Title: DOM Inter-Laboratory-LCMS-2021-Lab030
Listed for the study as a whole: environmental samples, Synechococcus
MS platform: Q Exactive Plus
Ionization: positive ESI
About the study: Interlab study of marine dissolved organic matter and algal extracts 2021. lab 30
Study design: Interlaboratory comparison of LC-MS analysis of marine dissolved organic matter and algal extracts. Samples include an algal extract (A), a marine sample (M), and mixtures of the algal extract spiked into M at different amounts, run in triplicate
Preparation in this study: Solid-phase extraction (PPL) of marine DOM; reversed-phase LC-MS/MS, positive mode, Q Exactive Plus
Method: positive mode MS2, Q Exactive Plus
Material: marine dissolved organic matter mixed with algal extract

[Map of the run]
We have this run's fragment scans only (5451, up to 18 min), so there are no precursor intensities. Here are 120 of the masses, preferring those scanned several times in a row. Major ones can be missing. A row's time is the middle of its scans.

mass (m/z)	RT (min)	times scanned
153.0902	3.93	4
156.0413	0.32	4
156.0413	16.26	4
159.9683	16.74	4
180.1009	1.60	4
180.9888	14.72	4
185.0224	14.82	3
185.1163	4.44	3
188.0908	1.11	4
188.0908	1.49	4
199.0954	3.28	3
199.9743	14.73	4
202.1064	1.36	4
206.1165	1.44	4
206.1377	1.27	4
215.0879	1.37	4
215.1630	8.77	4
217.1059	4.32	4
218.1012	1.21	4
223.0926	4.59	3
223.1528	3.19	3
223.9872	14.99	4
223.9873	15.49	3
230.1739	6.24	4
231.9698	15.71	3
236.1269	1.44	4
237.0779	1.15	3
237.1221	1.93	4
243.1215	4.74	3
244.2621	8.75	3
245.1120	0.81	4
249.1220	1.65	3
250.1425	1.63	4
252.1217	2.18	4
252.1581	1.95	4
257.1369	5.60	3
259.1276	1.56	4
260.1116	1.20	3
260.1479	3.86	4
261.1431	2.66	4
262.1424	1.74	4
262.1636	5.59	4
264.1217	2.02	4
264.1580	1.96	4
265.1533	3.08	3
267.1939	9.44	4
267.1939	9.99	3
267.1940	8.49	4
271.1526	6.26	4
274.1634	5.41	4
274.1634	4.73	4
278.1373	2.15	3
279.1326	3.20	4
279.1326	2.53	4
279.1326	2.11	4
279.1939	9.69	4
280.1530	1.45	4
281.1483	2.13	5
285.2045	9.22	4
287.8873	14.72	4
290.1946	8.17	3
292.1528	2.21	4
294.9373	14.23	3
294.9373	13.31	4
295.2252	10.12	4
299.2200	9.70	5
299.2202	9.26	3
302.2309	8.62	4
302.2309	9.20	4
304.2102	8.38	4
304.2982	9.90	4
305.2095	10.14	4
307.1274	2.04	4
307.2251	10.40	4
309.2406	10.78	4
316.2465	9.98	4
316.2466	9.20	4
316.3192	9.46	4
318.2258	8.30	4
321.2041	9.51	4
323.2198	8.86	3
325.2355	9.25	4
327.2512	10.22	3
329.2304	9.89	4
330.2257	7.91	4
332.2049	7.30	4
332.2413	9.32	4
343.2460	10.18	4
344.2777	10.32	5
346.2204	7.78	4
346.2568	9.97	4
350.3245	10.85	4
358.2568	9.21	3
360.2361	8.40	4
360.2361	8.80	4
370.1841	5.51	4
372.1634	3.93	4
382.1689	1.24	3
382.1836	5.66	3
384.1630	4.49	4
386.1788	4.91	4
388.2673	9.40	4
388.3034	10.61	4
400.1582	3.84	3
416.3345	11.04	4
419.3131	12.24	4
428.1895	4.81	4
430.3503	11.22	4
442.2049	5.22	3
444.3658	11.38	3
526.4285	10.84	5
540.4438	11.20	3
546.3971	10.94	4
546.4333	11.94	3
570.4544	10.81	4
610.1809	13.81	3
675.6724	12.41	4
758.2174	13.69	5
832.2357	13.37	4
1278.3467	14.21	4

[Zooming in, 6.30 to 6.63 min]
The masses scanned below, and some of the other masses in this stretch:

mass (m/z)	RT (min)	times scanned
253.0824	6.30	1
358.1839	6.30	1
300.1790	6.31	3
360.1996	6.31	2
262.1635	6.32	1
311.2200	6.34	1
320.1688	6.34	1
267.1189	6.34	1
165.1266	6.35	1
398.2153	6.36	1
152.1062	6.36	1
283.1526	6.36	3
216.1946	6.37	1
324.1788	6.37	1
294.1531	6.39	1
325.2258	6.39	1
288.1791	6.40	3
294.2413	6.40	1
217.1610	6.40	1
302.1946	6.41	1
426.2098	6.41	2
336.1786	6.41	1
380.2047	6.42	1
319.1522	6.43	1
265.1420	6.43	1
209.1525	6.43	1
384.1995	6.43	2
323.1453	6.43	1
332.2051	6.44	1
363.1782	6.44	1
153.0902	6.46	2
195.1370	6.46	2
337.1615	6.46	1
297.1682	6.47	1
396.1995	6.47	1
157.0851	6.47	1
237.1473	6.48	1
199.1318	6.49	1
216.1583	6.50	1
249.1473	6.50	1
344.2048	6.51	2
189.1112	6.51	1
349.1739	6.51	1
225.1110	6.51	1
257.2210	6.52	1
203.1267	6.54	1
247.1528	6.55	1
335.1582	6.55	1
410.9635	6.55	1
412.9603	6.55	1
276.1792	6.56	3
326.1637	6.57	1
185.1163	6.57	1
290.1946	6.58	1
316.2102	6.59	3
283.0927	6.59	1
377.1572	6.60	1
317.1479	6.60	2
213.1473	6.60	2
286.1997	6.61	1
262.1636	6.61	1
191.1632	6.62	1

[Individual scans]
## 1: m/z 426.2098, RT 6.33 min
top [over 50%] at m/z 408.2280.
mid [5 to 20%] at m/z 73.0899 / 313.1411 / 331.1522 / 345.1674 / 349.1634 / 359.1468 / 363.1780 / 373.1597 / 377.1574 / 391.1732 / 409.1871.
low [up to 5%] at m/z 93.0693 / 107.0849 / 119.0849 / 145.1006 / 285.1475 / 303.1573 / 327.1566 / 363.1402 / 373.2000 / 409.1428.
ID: Likely formula C21H28O8 ([M+NH4]+, ion C21H32NO8+). Some main peaks are unassigned, so the spectrum may be mixed.

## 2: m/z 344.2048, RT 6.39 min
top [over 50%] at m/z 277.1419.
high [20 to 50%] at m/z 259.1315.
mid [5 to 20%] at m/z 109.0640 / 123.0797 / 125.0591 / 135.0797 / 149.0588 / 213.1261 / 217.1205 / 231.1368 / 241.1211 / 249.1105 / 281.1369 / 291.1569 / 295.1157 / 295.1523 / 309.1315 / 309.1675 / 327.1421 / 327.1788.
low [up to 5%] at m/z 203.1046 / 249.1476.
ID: Likely formula C17H26O6 ([M+NH4]+, ion C17H30NO6+).
Assigned peaks:
  327.1788 C17H27O6+ (NH3 lost)
  309.1675 C17H25O5+ (H2O + NH3 lost)
  295.1523 C16H23O5+
  291.1569 C17H23O4+ (2 H2O + NH3 lost)
  281.1369 C15H21O5+
  277.1419 C16H21O4+
  259.1315 C16H19O3+
  249.1476 C15H21O3+
  249.1105 C14H17O4+
  241.1211 C16H17O2+
  231.1368 C15H19O2+
  217.1205 C14H17O2+
  213.1261 C15H17O+
  149.0588 C9H9O2+
  135.0797 C9H11O+
  125.0591 C7H9O2+
  123.0797 C8H11O+
  109.0640 C7H9O+

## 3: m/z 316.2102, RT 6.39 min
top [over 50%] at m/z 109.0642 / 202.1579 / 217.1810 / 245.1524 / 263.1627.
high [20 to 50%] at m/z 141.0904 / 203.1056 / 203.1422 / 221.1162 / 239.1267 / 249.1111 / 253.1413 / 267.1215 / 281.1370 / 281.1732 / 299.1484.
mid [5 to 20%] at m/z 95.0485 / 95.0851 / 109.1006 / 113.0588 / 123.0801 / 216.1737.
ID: The ion is C16H30NO5+.
Assigned peaks:
  281.1732 C16H25O4+ (H2O + NH3 lost)
  263.1627 C16H23O3+ (2 H2O + NH3 lost)
  253.1413 C14H21O4+
  245.1524 C16H21O2+
  239.1267 C13H19O4+
  221.1162 C13H17O3+
  217.1810 C15H23N+•
  216.1737 C15H22N+
  203.1422 C14H19O+
  203.1056 C13H15O2+
  202.1579 C14H20N+
  141.0904 C8H13O2+ (C8H17NO3 lost)
  123.0801 C8H11O+ (C8H19NO4 lost)
  113.0588 C6H9O2+
  109.1006 C8H13+
  109.0642 C7H9O+
  95.0851 C7H11+
  95.0485 C6H7O+

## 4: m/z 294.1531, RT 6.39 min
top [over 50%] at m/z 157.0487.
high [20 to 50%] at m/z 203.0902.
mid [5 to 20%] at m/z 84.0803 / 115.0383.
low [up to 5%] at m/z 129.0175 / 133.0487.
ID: [M+NH4]+ of C12H20O7, probably Triethyl citrate, CCOC(=O)CC(O)(CC(=O)OCC)C(=O)OCC.
Assigned peaks:
  203.0902 C9H15O5+ (C3H9NO2 lost)
  157.0487 C7H9O4+
  133.0487 C5H9O4+ (C7H15NO3 lost)
  129.0175 C5H5O4+
  115.0383 C5H7O3+ (C7H17NO4 lost)
Structure candidates for C12H20O7 [M+NH4]+, most likely first:
  Triethyl citrate, CCOC(=O)CC(O)(CC(=O)OCC)C(=O)OCC: 88%
  other: 12%

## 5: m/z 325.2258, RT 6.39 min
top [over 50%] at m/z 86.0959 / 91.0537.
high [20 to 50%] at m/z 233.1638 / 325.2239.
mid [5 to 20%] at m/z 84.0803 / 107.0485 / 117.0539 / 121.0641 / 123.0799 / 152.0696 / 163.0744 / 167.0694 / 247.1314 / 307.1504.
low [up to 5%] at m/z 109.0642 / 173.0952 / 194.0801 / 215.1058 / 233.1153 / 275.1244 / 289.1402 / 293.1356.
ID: [M]+ of C21H29N2O, probably Denatonium, CC[N+](CC)(CC(=O)Nc1c(C)cccc1C)Cc1ccccc1.
Assigned peaks:
  325.2239 C21H29N2O+ (precursor)
  233.1638 C14H21N2O+ (C7H8 lost)
  123.0799 C8H11O+
  121.0641 C8H9O+
  107.0485 C7H7O+
  91.0537 C7H7+ benzyl/tropylium
  86.0959 C5H12N+
  84.0803 C5H10N+
Structure candidates for C21H29N2O [M]+, most likely first:
  Denatonium, CC[N+](CC)(CC(=O)Nc1c(C)cccc1C)Cc1ccccc1: 85%
  other: 15%

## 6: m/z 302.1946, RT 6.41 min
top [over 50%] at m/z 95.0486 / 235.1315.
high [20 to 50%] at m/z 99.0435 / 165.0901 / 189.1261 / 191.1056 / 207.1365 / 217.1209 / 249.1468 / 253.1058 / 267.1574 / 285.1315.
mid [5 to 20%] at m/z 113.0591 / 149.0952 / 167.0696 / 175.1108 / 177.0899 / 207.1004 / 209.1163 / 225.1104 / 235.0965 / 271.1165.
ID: Likely formula C15H24O5 ([M+NH4]+, ion C15H28NO5+).
Assigned peaks:
  267.1574 C15H23O4+ (H2O + NH3 lost)
  249.1468 C15H21O3+ (2 H2O + NH3 lost)
  235.1315 C14H19O3+
  225.1104 C12H17O4+
  217.1209 C14H17O2+
  209.1163 C12H17O3+
  207.1365 C13H19O2+
  207.1004 C12H15O3+
  191.1056 C12H15O2+
  189.1261 C13H17O+
  175.1108 C12H15O+
  165.0901 C10H13O2+
  149.0952 C10H13O+
  113.0591 C6H9O2+ (C9H19NO3 lost)
  99.0435 C5H7O2+
  95.0486 C6H7O+

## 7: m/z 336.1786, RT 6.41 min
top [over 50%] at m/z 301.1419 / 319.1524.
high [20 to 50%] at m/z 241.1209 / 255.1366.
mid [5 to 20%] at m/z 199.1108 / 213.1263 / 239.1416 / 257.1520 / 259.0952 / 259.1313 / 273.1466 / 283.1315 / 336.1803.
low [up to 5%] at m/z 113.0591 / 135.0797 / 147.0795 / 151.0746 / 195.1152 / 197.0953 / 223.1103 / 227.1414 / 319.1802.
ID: Likely formula C18H22O5 ([M+NH4]+, ion C18H26NO5+).
Assigned peaks:
  336.1803 C18H26NO5+ (precursor)
  319.1524 C18H23O5+ (NH3 lost)
  301.1419 C18H21O4+ (H2O + NH3 lost)
  283.1315 C18H19O3+ (2 H2O + NH3 lost)
  273.1466 C17H21O3+ (CH5NO2 lost)
  259.1313 C16H19O3+ (C2H7NO2 lost)
  259.0952 C15H15O4+
  257.1520 C17H21O2+ (CH5NO3 lost)
  255.1366 C17H19O2+
  241.1209 C16H17O2+
  239.1416 C17H19O+
  213.1263 C15H17O+ (C3H9NO4 lost)
  199.1108 C14H15O+ (C4H11NO4 lost)

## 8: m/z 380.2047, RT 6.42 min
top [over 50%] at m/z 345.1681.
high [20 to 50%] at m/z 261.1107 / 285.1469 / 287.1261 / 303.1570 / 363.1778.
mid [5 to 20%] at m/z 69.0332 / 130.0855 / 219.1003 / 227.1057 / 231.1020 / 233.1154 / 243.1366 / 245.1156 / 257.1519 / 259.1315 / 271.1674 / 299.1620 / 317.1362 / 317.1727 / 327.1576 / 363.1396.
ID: The ion is C20H30NO6+.
Assigned peaks:
  363.1778 C20H27O6+ (NH3 lost)
  345.1681 C20H25O5+ (H2O + NH3 lost)
  327.1576 C20H23O4+ (2 H2O + NH3 lost)
  317.1727 C19H25O4+ (CH5NO2 lost)
  317.1362 C18H21O5+
  303.1570 C18H23O4+ (C2H7NO2 lost)
  299.1620 C19H23O3+
  287.1261 C17H19O4+
  285.1469 C18H21O3+
  271.1674 C18H23O2+ (C2H7NO4 lost)
  261.1107 C15H17O4+ (C5H13NO2 lost)
  259.1315 C16H19O3+ (C4H11NO3 lost)
  257.1519 C17H21O2+ (C3H9NO4 lost)
  245.1156 C15H17O3+ (C5H13NO3 lost)
  243.1366 C16H19O2+ (C4H11NO4 lost)
  233.1154 C14H17O3+ (C6H13NO3 lost)
  219.1003 C13H15O3+ (C7H15NO3 lost)
  69.0332 C4H5O+

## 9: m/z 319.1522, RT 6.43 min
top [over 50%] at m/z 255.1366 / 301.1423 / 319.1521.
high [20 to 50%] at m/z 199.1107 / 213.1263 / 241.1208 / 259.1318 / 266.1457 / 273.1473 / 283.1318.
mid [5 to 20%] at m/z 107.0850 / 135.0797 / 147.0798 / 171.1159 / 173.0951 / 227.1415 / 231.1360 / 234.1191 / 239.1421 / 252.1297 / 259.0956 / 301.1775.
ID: Comes out with scan 7, and together they fit one molecule, C18H22O5, as [M+NH4]+ there and [M+H]+ here. The ion is then C18H23O5+.
Assigned peaks:
  319.1521 C18H23O5+ (precursor)
  301.1423 C18H21O4+ (H2O lost)
  283.1318 C18H19O3+ (2 H2O lost)
  273.1473 C17H21O3+ (CH2O2 lost)
  259.1318 C16H19O3+ (C2H4O2 lost)
  259.0956 C15H15O4+ (C3H8O lost)
  255.1366 C17H19O2+ (CH2O2 + H2O lost)
  241.1208 C16H17O2+ (C2H6O3 lost)
  239.1421 C17H19O+ (CH4O4 lost)
  231.1360 C15H19O2+ (C3H4O3 lost)
  227.1415 C16H19O+ (C2H4O4 lost)
  213.1263 C15H17O+ (C3H6O4 lost)
  199.1107 C14H15O+ (C4H8O4 lost)
  173.0951 C12H13O+ (C6H10O4 lost)
  171.1159 C13H15+ (C5H8O5 lost)
  147.0798 C10H11O+ (C8H12O4 lost)
  135.0797 C9H11O+ (C9H12O4 lost)
  107.0850 C8H11+

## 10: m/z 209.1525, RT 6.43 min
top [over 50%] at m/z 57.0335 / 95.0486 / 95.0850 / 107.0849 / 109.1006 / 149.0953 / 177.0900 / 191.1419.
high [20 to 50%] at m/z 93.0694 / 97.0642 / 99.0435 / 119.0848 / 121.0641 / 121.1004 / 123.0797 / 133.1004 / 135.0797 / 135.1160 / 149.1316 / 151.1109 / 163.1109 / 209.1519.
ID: The ion is C13H21O2+.
Assigned peaks:
  209.1519 C13H21O2+ (precursor)
  191.1419 C13H19O+ (H2O lost)
  163.1109 C11H15O+ (C2H6O lost)
  151.1109 C10H15O+ (C3H6O lost)
  149.1316 C11H17+ (C2H4O2 lost)
  149.0953 C10H13O+ (C3H8O lost)
  135.1160 C10H15+ (C3H6O2 lost)
  135.0797 C9H11O+ (C4H10O lost)
  133.1004 C10H13+ (C3H8O2 lost)
  123.0797 C8H11O+ (C5H10O lost)
  121.0641 C8H9O+ (C5H12O lost)
  119.0848 C9H11+ (C4H10O2 lost)
  109.1006 C8H13+ (C5H8O2 lost)
  107.0849 C8H11+ (C5H10O2 lost)
  99.0435 C5H7O2+ (C8H14 lost)
  97.0642 C6H9O+ (C7H12O lost)
  95.0850 C7H11+ (C6H10O2 lost)
  95.0486 C6H7O+ (C7H14O lost)
  93.0694 C7H9+ (C6H12O2 lost)
  57.0335 C3H5O+ (C10H16O lost)

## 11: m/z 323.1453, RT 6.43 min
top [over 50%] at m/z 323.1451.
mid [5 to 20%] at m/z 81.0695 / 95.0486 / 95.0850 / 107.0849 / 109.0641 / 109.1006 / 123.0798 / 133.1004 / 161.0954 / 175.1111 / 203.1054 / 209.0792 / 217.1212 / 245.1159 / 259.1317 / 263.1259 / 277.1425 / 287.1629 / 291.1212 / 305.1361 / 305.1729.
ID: Ion formula probably C15H24NaO6+. This ion alone may not settle the call.
Assigned peaks:
  323.1451 C15H24NaO6+ (precursor)
  263.1259 C15H19O4+
  245.1159 C15H17O3+
  217.1212 C14H17O2+
  209.0792 C11H13O4+
  203.1054 C13H15O2+
  175.1111 C12H15O+
  161.0954 C11H13O+
  133.1004 C10H13+ (C5H11NaO6 lost)
  123.0798 C8H11O+
  109.1006 C8H13+
  109.0641 C7H9O+
  107.0849 C8H11+
  95.0850 C7H11+
  95.0486 C6H7O+
  81.0695 C6H9+

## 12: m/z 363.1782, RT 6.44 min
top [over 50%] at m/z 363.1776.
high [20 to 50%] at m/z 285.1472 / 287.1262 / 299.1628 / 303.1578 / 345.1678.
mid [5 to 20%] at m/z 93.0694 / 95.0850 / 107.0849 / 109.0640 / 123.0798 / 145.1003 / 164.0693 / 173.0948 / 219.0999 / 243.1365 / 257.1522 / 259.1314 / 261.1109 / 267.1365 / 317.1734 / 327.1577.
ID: The ion is C20H27O6+.
Assigned peaks:
  363.1776 C20H27O6+ (precursor)
  345.1678 C20H25O5+ (H2O lost)
  327.1577 C20H23O4+ (2 H2O lost)
  317.1734 C19H25O4+ (CH2O2 lost)
  303.1578 C18H23O4+ (C2H4O2 lost)
  299.1628 C19H23O3+ (CH2O2 + H2O lost)
  287.1262 C17H19O4+ (C3H8O2 lost)
  285.1472 C18H21O3+ (C2H6O3 lost)
  267.1365 C18H19O2+
  261.1109 C15H17O4+ (C5H10O2 lost)
  259.1314 C16H19O3+ (C4H8O3 lost)
  257.1522 C17H21O2+ (C3H6O4 lost)
  243.1365 C16H19O2+ (C4H8O4 lost)
  219.0999 C13H15O3+ (C7H12O3 lost)
  173.0948 C12H13O+ (C8H14O5 lost)
  145.1003 C11H13+
  123.0798 C8H11O+
  109.0640 C7H9O+
  107.0849 C8H11+
  95.0850 C7H11+
  93.0694 C7H9+

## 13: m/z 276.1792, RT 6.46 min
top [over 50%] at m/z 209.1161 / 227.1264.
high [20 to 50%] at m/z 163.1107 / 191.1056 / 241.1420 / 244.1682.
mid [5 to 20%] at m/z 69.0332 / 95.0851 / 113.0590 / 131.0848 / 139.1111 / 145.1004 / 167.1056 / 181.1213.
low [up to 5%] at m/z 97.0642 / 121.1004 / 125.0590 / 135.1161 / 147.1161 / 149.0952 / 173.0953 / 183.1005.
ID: The ion is C13H26NO5+.
Assigned peaks:
  241.1420 C13H21O4+ (H2O + NH3 lost)
  227.1264 C12H19O4+
  209.1161 C12H17O3+
  191.1056 C12H15O2+
  181.1213 C11H17O2+
  167.1056 C10H15O2+
  163.1107 C11H15O+
  149.0952 C10H13O+
  145.1004 C11H13+
  139.1111 C9H15O+ (C4H11NO4 lost)
  135.1161 C10H15+
  131.0848 C10H11+
  125.0590 C7H9O2+
  113.0590 C6H9O2+ (C7H17NO3 lost)
  97.0642 C6H9O+ (C7H17NO4 lost)
  95.0851 C7H11+ (C6H15NO5 lost)
  69.0332 C4H5O+

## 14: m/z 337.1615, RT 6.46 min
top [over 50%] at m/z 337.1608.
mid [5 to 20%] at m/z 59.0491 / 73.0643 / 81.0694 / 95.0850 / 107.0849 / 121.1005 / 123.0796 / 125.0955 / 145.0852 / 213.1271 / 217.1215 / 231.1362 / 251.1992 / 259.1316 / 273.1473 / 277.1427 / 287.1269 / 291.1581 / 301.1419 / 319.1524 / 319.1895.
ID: Ion formula probably C18H25O6+. This ion alone may not settle the call.
Assigned peaks:
  337.1608 C18H25O6+ (precursor)
  319.1524 C18H23O5+ (H2O lost)
  301.1419 C18H21O4+ (2 H2O lost)
  291.1581 C17H23O4+ (CH2O2 lost)
  287.1269 C17H19O4+
  277.1427 C16H21O4+ (C2H4O2 lost)
  273.1473 C17H21O3+ (CH2O2 + H2O lost)
  259.1316 C16H19O3+ (C2H6O3 lost)
  231.1362 C15H19O2+ (C3H6O4 lost)
  217.1215 C14H17O2+ (C4H8O4 lost)
  213.1271 C15H17O+ (C3H8O5 lost)
  145.0852 C7H13O3+ (C11H12O3 lost)
  125.0955 C8H13O+
  123.0796 C8H11O+
  107.0849 C8H11+
  95.0850 C7H11+
  81.0694 C6H9+
  73.0643 C4H9O+
  59.0491 C3H7O+

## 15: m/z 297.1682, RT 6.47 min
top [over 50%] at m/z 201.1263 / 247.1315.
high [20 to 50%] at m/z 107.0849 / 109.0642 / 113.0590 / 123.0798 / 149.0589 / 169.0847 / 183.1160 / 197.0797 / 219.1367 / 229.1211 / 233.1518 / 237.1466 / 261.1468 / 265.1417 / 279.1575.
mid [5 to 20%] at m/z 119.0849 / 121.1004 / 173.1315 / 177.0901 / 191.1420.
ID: The ion is C16H25O5+.
Assigned peaks:
  279.1575 C16H23O4+ (H2O lost)
  265.1417 C15H21O4+ (CH4O lost)
  261.1468 C16H21O3+ (2 H2O lost)
  247.1315 C15H19O3+
  237.1466 C14H21O3+ (C2H4O2 lost)
  233.1518 C15H21O2+ (CH2O2 + H2O lost)
  229.1211 C15H17O2+
  219.1367 C14H19O2+ (C2H6O3 lost)
  201.1263 C14H17O+
  197.0797 C10H13O4+ (C6H12O lost)
  191.1420 C13H19O+ (C3H6O4 lost)
  183.1160 C14H15+
  177.0901 C11H13O2+ (C5H12O3 lost)
  173.1315 C13H17+ (C3H8O5 lost)
  169.0847 C9H13O3+ (C7H12O2 lost)
  149.0589 C9H9O2+ (C7H16O3 lost)
  123.0798 C8H11O+ (C8H14O4 lost)
  119.0849 C9H11+ (C7H14O5 lost)
  113.0590 C6H9O2+ (C10H16O3 lost)
  109.0642 C7H9O+ (C9H16O4 lost)
  107.0849 C8H11+ (C8H14O5 lost)

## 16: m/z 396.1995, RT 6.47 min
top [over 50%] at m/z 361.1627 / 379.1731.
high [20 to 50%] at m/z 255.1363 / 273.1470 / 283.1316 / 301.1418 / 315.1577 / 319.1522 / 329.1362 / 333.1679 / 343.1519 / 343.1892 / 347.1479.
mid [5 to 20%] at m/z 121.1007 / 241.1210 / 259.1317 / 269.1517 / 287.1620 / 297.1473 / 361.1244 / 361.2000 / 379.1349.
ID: Likely formula C20H26O7 ([M+NH4]+, ion C20H30NO7+).
Assigned peaks:
  379.1731 C20H27O7+ (NH3 lost)
  361.1627 C20H25O6+ (H2O + NH3 lost)
  347.1479 C19H23O6+
  343.1519 C20H23O5+ (2 H2O + NH3 lost)
  333.1679 C19H25O5+ (CH5NO2 lost)
  329.1362 C19H21O5+
  319.1522 C18H23O5+ (C2H7NO2 lost)
  315.1577 C19H23O4+
  301.1418 C18H21O4+
  297.1473 C19H21O3+
  287.1620 C18H23O3+ (C2H7NO4 lost)
  283.1316 C18H19O3+
  273.1470 C17H21O3+ (C3H9NO4 lost)
  269.1517 C18H21O2+
  259.1317 C16H19O3+ (C4H11NO4 lost)
  255.1363 C17H19O2+

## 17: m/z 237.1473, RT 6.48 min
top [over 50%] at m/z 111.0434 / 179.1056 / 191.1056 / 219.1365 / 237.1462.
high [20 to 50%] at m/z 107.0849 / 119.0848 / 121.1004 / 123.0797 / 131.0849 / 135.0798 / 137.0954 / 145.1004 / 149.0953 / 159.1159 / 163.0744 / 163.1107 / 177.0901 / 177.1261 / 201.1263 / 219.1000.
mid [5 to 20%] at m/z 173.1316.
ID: Level 3: related to the [M+H-H2O]+ ion of Walleminone, C=C1CC(O)C(O)C(C)C(=O)CC2C1CC2(C)C, with +O -CH2 (+1.9793 Da). (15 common, 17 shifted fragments) That gives C14H21O3+. The formula is firmer than the structure.
Assigned peaks:
  237.1462 C14H21O3+ (precursor)
  219.1365 C14H19O2+ (H2O lost)
  201.1263 C14H17O+ (2 H2O lost)
  179.1056 C11H15O2+ (C3H6O lost)
  177.1261 C12H17O+ (C2H4O2 lost)
  177.0901 C11H13O2+ (C3H8O lost)
  173.1316 C13H17+ (CH2O2 + H2O lost)
  163.1107 C11H15O+ (C3H6O2 lost)
  163.0744 C10H11O2+ (C4H10O lost)
  159.1159 C12H15+ (C2H6O3 lost)
  149.0953 C10H13O+ (C4H8O2 lost)
  145.1004 C11H13+ (C3H8O3 lost)
  137.0954 C9H13O+ (C5H8O2 lost)
  135.0798 C9H11O+ (C5H10O2 lost)
  131.0849 C10H11+ (C4H10O3 lost)
  123.0797 C8H11O+ (C6H10O2 lost)
  119.0848 C9H11+ (C5H10O3 lost)
  111.0434 C6H7O2+ (C8H14O lost)
  107.0849 C8H11+ (C6H10O3 lost)

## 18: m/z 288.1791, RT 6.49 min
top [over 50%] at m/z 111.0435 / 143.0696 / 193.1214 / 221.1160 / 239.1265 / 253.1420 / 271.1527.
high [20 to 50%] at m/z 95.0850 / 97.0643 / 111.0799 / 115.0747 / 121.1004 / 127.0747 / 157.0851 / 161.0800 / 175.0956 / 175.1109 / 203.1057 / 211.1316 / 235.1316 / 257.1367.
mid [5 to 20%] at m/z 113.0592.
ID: The ion is C14H26NO5+.
Assigned peaks:
  271.1527 C14H23O5+ (NH3 lost)
  257.1367 C13H21O5+ (CH5N lost)
  253.1420 C14H21O4+ (H2O + NH3 lost)
  239.1265 C13H19O4+
  235.1316 C14H19O3+ (2 H2O + NH3 lost)
  221.1160 C13H17O3+
  211.1316 C12H19O3+ (C2H7NO2 lost)
  203.1057 C13H15O2+
  193.1214 C12H17O2+
  175.1109 C12H15O+
  175.0956 C8H15O4+ (C6H11NO lost)
  161.0800 C7H13O4+ (C7H13NO lost)
  157.0851 C8H13O3+ (C6H13NO2 lost)
  143.0696 C7H11O3+ (C7H15NO2 lost)
  127.0747 C7H11O2+ (C7H15NO3 lost)
  115.0747 C6H11O2+ (C8H15NO3 lost)
  113.0592 C6H9O2+ (C8H17NO3 lost)
  111.0799 C7H11O+ (C7H15NO4 lost)
  111.0435 C6H7O2+ (C8H19NO3 lost)
  97.0643 C6H9O+ (C8H17NO4 lost)
  95.0850 C7H11+ (C7H15NO5 lost)

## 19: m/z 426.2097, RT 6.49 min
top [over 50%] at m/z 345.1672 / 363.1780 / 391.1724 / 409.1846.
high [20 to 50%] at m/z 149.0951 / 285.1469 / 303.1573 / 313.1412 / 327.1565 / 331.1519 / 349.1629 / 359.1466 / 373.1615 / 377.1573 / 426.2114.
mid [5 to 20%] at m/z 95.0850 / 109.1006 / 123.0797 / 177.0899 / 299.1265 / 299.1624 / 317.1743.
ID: Likely formula C21H28O8 ([M+NH4]+, ion C21H32NO8+).
Assigned peaks:
  426.2114 C21H32NO8+ (precursor)
  409.1846 C21H29O8+ (NH3 lost)
  391.1724 C21H27O7+ (H2O + NH3 lost)
  377.1573 C20H25O7+
  373.1615 C21H25O6+ (2 H2O + NH3 lost)
  363.1780 C20H27O6+ (CH5NO2 lost)
  359.1466 C20H23O6+
  349.1629 C19H25O6+ (C2H7NO2 lost)
  345.1672 C20H25O5+
  331.1519 C19H23O5+
  327.1565 C20H23O4+
  313.1412 C19H21O4+
  303.1573 C18H23O4+ (C3H9NO4 lost)
  299.1624 C19H23O3+
  299.1265 C18H19O4+
  285.1469 C18H21O3+
  177.0899 C11H13O2+
  149.0951 C10H13O+
  123.0797 C8H11O+
  109.1006 C8H13+
  95.0850 C7H11+

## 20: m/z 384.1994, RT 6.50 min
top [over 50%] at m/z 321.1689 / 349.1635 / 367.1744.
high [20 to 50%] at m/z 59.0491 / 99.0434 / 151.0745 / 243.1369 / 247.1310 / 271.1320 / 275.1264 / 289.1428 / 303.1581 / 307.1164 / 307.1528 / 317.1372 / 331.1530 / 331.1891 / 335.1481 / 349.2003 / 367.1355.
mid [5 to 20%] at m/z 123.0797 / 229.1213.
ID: Likely formula C19H26O7 ([M+NH4]+, ion C19H30NO7+).
Assigned peaks:
  349.1635 C19H25O6+ (H2O + NH3 lost)
  331.1530 C19H23O5+ (2 H2O + NH3 lost)
  317.1372 C18H21O5+
  307.1528 C17H23O5+ (C2H7NO2 lost)
  307.1164 C16H19O6+
  303.1581 C18H23O4+
  275.1264 C16H19O4+
  271.1320 C17H19O3+
  247.1310 C15H19O3+ (C4H11NO4 lost)
  243.1369 C16H19O2+
  151.0745 C9H11O2+
  123.0797 C8H11O+
  99.0434 C5H7O2+
  59.0491 C3H7O+

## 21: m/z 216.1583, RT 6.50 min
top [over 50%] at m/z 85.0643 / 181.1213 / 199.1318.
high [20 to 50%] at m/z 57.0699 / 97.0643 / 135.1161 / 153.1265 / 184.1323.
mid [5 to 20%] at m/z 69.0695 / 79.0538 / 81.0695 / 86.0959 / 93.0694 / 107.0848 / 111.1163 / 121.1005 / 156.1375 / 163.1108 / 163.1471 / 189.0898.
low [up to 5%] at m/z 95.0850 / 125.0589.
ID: The ion is C11H22NO3+.
Assigned peaks:
  199.1318 C11H19O3+ (NH3 lost)
  184.1323 C10H18NO2+ (CH4O lost)
  181.1213 C11H17O2+ (H2O + NH3 lost)
  163.1108 C11H15O+ (2 H2O + NH3 lost)
  156.1375 C9H18NO+ (C2H4O2 lost)
  153.1265 C10H17O+ (CH5NO2 lost)
  135.1161 C10H15+
  111.1163 C8H15+ (C3H7NO3 lost)
  107.0848 C8H11+
  97.0643 C6H9O+ (C5H13NO2 lost)
  95.0850 C7H11+ (C4H11NO3 lost)
  93.0694 C7H9+
  85.0643 C5H9O+ (C6H13NO2 lost)
  81.0695 C6H9+ (C5H13NO3 lost)
  79.0538 C6H7+
  69.0695 C5H9+ (C6H13NO3 lost)
  57.0699 C4H9+ (C7H13NO3 lost)

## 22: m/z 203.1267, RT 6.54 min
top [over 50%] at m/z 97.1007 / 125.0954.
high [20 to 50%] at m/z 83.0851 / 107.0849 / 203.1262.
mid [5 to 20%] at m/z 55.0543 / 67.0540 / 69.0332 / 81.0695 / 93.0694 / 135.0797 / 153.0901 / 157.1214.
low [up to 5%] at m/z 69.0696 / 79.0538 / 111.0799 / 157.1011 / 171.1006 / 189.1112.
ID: [M+H]+ of C10H18O4; a weak lead is COC(=O)CCCCCCCC(=O)O or something close to it.
Assigned peaks:
  203.1262 C10H19O4+ (precursor)
  157.1214 C9H17O2+ (CH2O2 lost)
  153.0901 C9H13O2+
  135.0797 C9H11O+
  125.0954 C8H13O+ (C2H6O3 lost)
  107.0849 C8H11+
  97.1007 C7H13+ (C3H6O4 lost)
  93.0694 C7H9+
  83.0851 C6H11+ (C4H8O4 lost)
  81.0695 C6H9+ (C4H10O4 lost)
  79.0538 C6H7+
  69.0332 C4H5O+ (C6H14O3 lost)
  67.0540 C5H7+ (C5H12O4 lost)
  55.0543 C4H7+ (C6H12O4 lost)
Structure candidates for C10H18O4 [M+H]+, most likely first:
  COC(=O)CCCCCCCC(=O)O: 39%
  Sebacic acid, O=C(O)CCCCCCCCC(=O)O: 9%
  other: 52%

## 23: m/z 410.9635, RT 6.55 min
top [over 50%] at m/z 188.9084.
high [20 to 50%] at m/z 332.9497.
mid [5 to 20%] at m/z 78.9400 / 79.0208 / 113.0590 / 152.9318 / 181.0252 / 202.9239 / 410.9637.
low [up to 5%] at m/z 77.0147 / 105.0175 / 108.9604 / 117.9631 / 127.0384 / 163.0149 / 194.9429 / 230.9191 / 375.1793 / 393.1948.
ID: Reads as inorganic or metal-containing ion.

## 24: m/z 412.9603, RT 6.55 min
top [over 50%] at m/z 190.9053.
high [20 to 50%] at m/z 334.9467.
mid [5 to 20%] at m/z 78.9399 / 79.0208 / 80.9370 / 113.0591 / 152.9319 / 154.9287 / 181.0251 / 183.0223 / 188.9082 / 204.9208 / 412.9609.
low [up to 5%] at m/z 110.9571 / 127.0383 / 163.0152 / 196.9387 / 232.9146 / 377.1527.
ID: Reads as inorganic or metal-containing ion.

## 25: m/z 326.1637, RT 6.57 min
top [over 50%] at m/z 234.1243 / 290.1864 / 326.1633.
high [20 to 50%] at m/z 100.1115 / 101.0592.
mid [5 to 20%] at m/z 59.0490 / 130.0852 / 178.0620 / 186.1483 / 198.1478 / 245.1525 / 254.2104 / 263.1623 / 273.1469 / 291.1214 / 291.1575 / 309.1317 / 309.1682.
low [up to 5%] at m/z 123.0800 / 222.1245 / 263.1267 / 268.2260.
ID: Losses from the precursor: HCl to 290.1864. Fragments with one fitting formula: 130.0852 C6H12NO2+, 123.0800 C8H11O+, 101.0592 C5H9O2+, 100.1115 C6H14N+, 59.0490 C3H7O+. No confident formula. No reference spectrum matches.

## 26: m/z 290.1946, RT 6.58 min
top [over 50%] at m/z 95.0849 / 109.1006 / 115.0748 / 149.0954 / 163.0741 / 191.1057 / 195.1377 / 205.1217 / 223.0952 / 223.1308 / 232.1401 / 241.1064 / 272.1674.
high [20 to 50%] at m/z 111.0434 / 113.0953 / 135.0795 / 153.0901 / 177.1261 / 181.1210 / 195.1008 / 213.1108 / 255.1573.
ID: Likely formula C14H24O5 ([M+NH4]+, ion C14H28NO5+).
Assigned peaks:
  255.1573 C14H23O4+ (H2O + NH3 lost)
  223.1308 C13H19O3+
  213.1108 C11H17O4+
  205.1217 C13H17O2+
  195.1377 C12H19O2+
  195.1008 C11H15O3+
  191.1057 C12H15O2+
  181.1210 C11H17O2+
  177.1261 C12H17O+
  153.0901 C9H13O2+
  149.0954 C10H13O+
  135.0795 C9H11O+
  115.0748 C6H11O2+ (C8H17NO3 lost)
  113.0953 C7H13O+ (C7H15NO4 lost)
  111.0434 C6H7O2+
  109.1006 C8H13+ (C6H15NO5 lost)
  95.0849 C7H11+ (C7H17NO5 lost)

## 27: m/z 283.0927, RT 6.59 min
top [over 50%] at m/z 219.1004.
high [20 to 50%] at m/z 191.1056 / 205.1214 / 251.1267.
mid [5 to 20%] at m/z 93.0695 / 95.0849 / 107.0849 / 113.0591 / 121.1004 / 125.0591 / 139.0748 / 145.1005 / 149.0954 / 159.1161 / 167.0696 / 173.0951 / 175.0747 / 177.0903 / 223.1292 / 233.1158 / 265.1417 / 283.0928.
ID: The ion is C12H20KO5+. This ion alone may not settle the call.

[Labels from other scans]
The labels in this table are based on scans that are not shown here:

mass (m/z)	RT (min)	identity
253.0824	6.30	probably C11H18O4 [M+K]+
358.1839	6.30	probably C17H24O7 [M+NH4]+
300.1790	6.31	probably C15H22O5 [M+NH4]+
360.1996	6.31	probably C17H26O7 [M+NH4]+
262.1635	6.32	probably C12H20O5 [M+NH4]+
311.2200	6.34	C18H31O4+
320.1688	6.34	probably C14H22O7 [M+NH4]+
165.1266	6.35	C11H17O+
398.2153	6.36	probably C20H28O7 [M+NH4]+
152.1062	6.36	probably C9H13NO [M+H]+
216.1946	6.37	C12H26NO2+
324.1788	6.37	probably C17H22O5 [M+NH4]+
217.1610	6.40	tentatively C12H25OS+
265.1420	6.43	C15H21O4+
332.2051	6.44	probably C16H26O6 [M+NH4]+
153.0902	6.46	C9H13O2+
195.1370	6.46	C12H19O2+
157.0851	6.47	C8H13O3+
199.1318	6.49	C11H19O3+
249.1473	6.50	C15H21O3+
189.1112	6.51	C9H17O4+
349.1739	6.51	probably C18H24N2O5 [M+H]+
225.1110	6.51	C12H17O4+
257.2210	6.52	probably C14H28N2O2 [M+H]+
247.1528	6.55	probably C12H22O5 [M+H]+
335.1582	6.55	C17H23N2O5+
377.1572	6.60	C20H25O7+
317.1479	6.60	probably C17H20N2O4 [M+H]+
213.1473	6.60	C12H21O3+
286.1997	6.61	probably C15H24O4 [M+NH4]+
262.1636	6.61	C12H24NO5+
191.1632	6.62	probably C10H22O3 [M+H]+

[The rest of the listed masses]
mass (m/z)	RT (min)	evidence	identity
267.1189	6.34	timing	probably [M+Na]+ of the molecule that gives 262.1635 (C12H20O5)
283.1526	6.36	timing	probably [M+H]+ of the molecule that gives 300.1790 (C15H22O5)
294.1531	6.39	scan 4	likely Triethyl citrate, C12H20O7 [M+NH4]+, usually a lab contaminant
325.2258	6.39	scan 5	likely Denatonium, C21H29N2O [M]+, usually a lab contaminant
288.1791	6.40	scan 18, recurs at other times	C14H26NO5+ (perhaps background, or a peak's tail)
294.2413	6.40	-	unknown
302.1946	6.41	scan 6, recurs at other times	probably C15H24O5 [M+NH4]+ (perhaps background, or a peak's tail)
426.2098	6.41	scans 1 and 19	probably C21H28O8 [M+NH4]+ (the spectrum may be mixed)
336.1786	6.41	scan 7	probably C18H22O5 [M+NH4]+
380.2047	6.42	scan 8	C20H30NO6+
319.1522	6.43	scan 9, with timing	probably [M+H]+ of the molecule that gives 336.1786 (C18H22O5)
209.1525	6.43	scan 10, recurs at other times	C13H21O2+ (perhaps background, or a peak's tail)
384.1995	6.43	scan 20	probably C19H26O7 [M+NH4]+
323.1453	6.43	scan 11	tentatively C15H24NaO6+
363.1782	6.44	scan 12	C20H27O6+
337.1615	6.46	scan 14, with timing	tentatively C18H25O6+, though it may just be [M+Na]+ of the molecule that gives 332.2051 (C16H26O6)
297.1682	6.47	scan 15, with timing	probably [M+H-H2O]+ of the molecule that gives 332.2051 (C16H26O6)
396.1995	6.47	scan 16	probably C20H26O7 [M+NH4]+
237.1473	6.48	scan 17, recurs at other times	C14H21O3+ (perhaps background, or a peak's tail)
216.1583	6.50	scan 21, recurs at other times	C11H22NO3+ (perhaps background, or a peak's tail)
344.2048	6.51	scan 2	probably C17H26O6 [M+NH4]+
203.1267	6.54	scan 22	tentatively COC(=O)CCCCCCCC(=O)O or an isomer, C10H18O4 [M+H]+
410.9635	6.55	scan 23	probably an inorganic or metal-containing ion
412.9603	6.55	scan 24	probably an inorganic or metal-containing ion
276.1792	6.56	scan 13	C13H26NO5+
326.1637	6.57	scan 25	unknown
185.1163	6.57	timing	probably [M+H-H2O]+ of the molecule that gives 203.1267 (tentatively COC(=O)CCCCCCCC(=O)O or an isomer)
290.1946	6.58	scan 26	probably C14H24O5 [M+NH4]+
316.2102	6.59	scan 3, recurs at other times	C16H30NO5+ (perhaps background, or a peak's tail)
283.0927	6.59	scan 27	probably C12H20KO5+

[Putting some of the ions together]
- At 6.31 min, 2 masses probably come from one molecule, C15H22O5: 300.1790 [M+NH4]+ and 283.1526 [M+H]+.
- At 6.32 min, 2 masses probably come from one molecule, C12H20O5: 262.1635 [M+NH4]+ and 267.1189 [M+Na]+.
- At 6.41 min, 2 masses probably come from one molecule, C18H22O5: 336.1786 [M+NH4]+ and 319.1522 [M+H]+.
- At 6.44 min, 2 masses probably come from one molecule, C16H26O6: 332.2051 [M+NH4]+ and 297.1682 [M+H-H2O]+.
- At 6.54 min, 2 masses probably come from one molecule, tentatively COC(=O)CCCCCCCC(=O)O or an isomer (C10H18O4): 203.1267 [M+H]+ and 185.1163 [M+H-H2O]+.